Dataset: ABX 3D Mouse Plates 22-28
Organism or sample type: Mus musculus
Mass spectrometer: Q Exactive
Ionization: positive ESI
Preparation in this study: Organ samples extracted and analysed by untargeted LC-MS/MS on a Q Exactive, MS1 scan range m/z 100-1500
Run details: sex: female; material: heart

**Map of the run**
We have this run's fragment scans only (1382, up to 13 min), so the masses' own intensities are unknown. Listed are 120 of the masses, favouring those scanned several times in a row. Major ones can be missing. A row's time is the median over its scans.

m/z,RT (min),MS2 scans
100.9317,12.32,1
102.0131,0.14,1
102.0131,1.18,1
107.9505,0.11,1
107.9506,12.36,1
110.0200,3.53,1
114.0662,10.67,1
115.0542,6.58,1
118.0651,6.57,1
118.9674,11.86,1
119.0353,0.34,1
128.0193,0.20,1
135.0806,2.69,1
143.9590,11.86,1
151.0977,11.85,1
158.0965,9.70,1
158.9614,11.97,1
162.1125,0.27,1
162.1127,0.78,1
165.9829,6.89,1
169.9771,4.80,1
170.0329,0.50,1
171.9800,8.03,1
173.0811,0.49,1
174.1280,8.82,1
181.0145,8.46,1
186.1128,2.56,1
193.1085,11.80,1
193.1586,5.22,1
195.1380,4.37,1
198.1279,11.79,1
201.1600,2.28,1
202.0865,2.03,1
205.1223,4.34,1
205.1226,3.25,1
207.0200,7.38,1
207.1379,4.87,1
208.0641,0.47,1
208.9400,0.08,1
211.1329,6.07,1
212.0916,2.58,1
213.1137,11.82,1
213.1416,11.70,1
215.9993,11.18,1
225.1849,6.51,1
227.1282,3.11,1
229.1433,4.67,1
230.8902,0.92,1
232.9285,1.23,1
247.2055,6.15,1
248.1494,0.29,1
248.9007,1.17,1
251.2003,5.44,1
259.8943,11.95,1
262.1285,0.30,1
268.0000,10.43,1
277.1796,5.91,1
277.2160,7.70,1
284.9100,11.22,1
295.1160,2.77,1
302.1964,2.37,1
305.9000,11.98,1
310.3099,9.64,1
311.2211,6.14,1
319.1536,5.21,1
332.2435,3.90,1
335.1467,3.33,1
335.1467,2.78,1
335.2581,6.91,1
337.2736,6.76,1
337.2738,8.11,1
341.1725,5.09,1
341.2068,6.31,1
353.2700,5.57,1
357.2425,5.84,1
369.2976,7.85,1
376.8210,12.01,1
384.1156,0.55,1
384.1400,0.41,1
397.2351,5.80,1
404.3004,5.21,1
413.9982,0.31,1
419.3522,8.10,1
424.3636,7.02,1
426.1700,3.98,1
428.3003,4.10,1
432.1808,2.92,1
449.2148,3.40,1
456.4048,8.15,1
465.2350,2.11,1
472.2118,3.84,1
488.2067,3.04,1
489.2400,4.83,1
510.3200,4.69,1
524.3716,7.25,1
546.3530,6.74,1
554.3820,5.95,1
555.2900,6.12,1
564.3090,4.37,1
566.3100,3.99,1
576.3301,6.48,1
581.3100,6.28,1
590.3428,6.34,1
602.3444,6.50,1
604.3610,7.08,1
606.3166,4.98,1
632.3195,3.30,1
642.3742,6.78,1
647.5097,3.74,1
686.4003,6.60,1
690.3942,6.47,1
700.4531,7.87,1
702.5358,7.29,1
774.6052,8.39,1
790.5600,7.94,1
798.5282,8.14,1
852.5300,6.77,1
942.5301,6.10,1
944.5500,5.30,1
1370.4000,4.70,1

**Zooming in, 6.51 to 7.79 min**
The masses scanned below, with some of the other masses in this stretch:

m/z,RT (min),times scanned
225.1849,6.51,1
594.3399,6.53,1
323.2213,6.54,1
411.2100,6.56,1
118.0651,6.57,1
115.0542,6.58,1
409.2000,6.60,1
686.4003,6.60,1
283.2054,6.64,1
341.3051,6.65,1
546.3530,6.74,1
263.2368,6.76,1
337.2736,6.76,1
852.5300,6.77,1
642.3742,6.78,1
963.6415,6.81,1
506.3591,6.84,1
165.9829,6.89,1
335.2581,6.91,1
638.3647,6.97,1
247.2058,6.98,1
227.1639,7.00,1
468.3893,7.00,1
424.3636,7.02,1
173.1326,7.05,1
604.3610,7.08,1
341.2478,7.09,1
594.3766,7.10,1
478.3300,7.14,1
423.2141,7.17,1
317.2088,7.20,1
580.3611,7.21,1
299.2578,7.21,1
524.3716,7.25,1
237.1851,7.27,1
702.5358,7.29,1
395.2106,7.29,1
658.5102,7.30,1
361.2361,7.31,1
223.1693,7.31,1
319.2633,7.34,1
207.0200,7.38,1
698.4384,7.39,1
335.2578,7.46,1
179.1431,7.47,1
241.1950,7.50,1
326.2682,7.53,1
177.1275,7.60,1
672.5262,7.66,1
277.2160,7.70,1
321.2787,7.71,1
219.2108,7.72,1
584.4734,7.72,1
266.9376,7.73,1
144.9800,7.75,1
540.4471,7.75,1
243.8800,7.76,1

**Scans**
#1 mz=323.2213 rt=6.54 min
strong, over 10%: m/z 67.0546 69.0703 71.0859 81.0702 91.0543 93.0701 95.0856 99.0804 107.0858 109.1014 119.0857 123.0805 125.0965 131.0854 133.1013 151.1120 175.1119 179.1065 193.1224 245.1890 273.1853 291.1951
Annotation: Mass differences fit CH4O to 291.1951. A weak lead: FA 18:4;O2 methyl ester, C19H30O4, [M+H]+.

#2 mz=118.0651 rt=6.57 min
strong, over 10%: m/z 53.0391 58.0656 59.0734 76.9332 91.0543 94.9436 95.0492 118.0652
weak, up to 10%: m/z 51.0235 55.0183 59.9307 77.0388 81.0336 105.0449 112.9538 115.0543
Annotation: Mass differences fit HCN to 91.0543. Ion formula C8H8N+; adduct and structure open.

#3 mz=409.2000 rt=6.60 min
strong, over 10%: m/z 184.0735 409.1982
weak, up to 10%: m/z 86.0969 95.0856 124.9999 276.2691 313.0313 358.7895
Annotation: Small ions: 95.0856 C7H11+, 86.0969 C5H12N+. No formula scored well. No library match.

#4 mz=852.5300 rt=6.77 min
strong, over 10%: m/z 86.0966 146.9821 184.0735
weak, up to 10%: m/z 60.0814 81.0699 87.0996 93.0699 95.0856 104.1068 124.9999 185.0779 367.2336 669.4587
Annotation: Small ions: 104.1068 C5H14NO+, 86.0966 C5H12N+. No formula scored well. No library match.

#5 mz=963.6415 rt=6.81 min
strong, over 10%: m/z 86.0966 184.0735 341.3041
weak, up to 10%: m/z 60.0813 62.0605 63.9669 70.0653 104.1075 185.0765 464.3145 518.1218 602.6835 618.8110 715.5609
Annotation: Best ion formula, uncertain: C46H97N2O14P2+. A better scan would help confirm this.

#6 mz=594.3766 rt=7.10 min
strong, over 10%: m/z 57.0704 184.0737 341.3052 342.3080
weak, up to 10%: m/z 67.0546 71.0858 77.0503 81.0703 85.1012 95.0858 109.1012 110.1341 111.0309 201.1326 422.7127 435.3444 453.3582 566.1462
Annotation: Best ion formula, uncertain: C29H57NO9P+.

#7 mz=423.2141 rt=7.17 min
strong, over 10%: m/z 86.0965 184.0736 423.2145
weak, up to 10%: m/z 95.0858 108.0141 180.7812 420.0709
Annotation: Small ions: 95.0858 C7H11+, 86.0965 C5H12N+. No formula scored well. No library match.

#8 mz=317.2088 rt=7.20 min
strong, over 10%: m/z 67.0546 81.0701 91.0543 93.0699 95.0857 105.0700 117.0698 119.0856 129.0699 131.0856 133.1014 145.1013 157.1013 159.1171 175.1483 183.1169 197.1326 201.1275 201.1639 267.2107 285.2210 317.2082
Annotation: Best ion formula, uncertain: C18H30NaO3+. A better scan would help confirm this.
Structure candidates for C18H30O3 [M+Na]+, most likely first: NP-40, CC(C)(C)CC(C)(C)c1ccc(OCCOCCO)cc1, p=0.26; juvenile hormone I, CCC(=CCCC(C)=CC(=O)OC)CCC1OC1(C)CC, p=0.05; none of these, p=0.69

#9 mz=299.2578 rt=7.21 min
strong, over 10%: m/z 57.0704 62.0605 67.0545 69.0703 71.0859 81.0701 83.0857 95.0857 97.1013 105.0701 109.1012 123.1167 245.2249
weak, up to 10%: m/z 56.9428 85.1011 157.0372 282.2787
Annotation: Best ion formula, uncertain: C18H35O3+. Possibly formed in the source.

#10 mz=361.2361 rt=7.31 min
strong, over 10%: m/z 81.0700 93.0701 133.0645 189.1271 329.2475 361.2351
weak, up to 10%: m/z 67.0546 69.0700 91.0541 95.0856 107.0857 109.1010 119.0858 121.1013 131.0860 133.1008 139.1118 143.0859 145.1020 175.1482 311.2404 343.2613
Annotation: Best ion formula, uncertain: C20H34NaO4+.

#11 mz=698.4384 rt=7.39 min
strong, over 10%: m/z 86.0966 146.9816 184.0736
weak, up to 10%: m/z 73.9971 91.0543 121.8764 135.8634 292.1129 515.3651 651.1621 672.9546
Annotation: Best ion formula, uncertain: C35H66NNaO9P+.

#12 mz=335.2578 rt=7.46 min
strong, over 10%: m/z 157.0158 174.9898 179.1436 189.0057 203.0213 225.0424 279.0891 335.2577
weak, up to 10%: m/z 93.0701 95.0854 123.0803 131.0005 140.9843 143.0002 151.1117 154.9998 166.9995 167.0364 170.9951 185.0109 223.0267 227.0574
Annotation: Ion formula C21H35O3+; adduct and structure open. A better scan would help confirm this. Much of the strong signal is not assigned to this ion.

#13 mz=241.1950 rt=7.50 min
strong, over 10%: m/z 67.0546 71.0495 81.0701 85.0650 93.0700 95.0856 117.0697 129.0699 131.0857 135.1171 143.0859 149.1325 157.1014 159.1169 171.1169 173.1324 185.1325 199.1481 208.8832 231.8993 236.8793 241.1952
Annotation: Mass differences fit C3H6 to 199.1481, C4H8 to 185.1325, C5H8 to 173.1324. Assigned ions: 93.0700 C7H9+, 81.0701 C6H9+. Best ion formula, uncertain: C18H25+.

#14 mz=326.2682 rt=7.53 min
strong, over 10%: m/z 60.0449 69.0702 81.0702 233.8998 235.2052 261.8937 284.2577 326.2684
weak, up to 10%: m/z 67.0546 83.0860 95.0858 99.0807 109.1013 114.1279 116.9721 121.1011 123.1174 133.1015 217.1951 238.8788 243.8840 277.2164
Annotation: Mass differences fit C2H2O to 284.2577, C3H9NO2 to 235.2052. Ion formula C19H36NO3+; adduct and structure open. A better scan would help confirm this.

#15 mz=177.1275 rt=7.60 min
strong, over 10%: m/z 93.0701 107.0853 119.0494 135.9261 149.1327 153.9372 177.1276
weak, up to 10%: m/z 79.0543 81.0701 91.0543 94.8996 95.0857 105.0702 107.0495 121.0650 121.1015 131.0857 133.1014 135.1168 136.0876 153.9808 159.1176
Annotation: Mass differences fit H2O to 159.1176, CO to 149.1327, C4H8 to 121.0650. Ion formula C12H17O+; adduct and structure open.

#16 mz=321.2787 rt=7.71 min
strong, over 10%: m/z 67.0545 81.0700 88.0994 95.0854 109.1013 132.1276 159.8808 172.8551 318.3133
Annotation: Fragment formulas: 109.1013 C8H13+, 95.0854 C7H11+, 81.0700 C6H9+. Tentatively pregnanediol, CC(O)C1CCC2C3CCC4CC(O)CCC4(C)C3CCC12C (C21H36O2, [M+H]+). Class: Prenol lipids.
Structure candidates for C21H36O2 [M+H]+, most likely first: pregnanediol, CC(O)C1CCC2C3CCC4CC(O)CCC4(C)C3CCC12C, p=0.55; Pregnane-3,3-diol, CCC1CCC2C3CCC4CC(O)(O)CCC4(C)C3CCC12C, p=0.06; CCC1(O)CCC2C3CCC4CC(O)CCC4(C)C3CCC21C, p=0.03; none of these, p=0.36

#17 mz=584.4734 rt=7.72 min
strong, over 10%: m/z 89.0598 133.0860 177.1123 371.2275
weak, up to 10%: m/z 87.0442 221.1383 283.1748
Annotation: [M+NH4]+ of C30H62O9; a weak lead is CCCCCCCCCCCCCCOCCOCCOCCOCCOCCOCCOCCOCCO or something close to it.

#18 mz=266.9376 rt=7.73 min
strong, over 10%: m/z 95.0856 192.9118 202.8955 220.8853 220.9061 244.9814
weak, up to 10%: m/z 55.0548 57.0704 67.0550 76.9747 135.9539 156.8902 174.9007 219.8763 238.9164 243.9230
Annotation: Likely inorganic or metal-containing ion.

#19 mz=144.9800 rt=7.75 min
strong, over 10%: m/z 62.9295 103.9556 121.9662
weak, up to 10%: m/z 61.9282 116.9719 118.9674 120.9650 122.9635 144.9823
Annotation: Likely inorganic or metal-containing ion.

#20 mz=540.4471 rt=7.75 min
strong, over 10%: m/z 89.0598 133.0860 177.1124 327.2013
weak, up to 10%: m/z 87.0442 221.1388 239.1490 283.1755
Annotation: [M+NH4]+ of C28H58O8; a weak lead is CCCCCCCCCCCCCCOCCOCCOCCOCCOCCOCCOCCO or something close to it. Class: Organooxygen compounds.

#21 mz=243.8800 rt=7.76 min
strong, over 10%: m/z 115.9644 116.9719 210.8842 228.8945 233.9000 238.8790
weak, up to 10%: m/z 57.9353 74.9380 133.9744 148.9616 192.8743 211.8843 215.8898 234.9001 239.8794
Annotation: Likely inorganic or metal-containing ion.

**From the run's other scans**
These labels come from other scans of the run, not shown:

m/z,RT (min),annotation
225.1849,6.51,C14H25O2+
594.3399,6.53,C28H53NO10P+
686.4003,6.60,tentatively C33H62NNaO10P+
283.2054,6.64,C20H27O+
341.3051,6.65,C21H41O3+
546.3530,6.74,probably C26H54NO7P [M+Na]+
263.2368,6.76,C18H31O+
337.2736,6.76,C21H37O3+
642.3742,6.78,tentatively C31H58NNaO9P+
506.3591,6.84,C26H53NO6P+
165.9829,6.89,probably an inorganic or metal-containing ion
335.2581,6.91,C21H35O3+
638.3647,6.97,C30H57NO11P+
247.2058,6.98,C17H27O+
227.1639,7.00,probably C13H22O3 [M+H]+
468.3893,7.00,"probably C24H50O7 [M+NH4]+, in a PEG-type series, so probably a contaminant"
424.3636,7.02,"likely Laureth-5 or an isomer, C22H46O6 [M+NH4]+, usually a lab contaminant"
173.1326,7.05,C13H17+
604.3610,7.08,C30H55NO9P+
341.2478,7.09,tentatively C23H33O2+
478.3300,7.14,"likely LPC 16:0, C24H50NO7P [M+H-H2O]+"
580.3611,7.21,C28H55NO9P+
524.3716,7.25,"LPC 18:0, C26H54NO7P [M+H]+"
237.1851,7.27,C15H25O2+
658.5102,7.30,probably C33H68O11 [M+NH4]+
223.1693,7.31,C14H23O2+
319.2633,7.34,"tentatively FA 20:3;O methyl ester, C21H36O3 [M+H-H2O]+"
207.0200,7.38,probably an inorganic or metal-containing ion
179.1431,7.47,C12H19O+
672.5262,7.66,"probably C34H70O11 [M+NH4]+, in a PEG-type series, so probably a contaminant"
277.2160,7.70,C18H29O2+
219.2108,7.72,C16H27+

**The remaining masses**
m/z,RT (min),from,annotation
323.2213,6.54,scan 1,"tentatively FA 18:4;O2 methyl ester, C19H30O4 [M+H]+"
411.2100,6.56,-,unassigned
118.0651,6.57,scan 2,probably C8H8N+
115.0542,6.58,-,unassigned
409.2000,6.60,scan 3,unassigned
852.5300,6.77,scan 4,unassigned
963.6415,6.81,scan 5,tentatively C46H97N2O14P2+
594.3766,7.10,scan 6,tentatively C29H57NO9P+
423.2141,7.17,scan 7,unassigned
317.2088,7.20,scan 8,tentatively C18H30NaO3+
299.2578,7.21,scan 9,tentatively C18H35O3+
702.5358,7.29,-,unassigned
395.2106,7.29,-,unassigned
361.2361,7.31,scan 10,tentatively C20H34NaO4+
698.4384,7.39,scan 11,tentatively C35H66NNaO9P+
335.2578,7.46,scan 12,probably C21H35O3+ (the spectrum may be mixed)
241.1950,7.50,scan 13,tentatively C18H25+
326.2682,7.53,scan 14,probably C19H36NO3+
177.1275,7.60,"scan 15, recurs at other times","probably C12H17O+ (perhaps background, or a peak's tail)"
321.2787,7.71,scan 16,"tentatively pregnanediol, C21H36O2 [M+H]+"
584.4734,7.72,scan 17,"tentatively CCCCCCCCCCCCCCOCCOCCOCCOCCOCCOCCOCCOCCO or an isomer, C30H62O9 [M+NH4]+, usually a lab contaminant"
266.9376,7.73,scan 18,probably an inorganic or metal-containing ion
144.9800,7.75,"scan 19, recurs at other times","probably an inorganic or metal-containing ion (perhaps background, or a peak's tail)"
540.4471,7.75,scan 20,"tentatively CCCCCCCCCCCCCCOCCOCCOCCOCCOCCOCCOCCO or an isomer, C28H58O8 [M+NH4]+, usually a lab contaminant"
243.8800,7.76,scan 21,probably an inorganic or metal-containing ion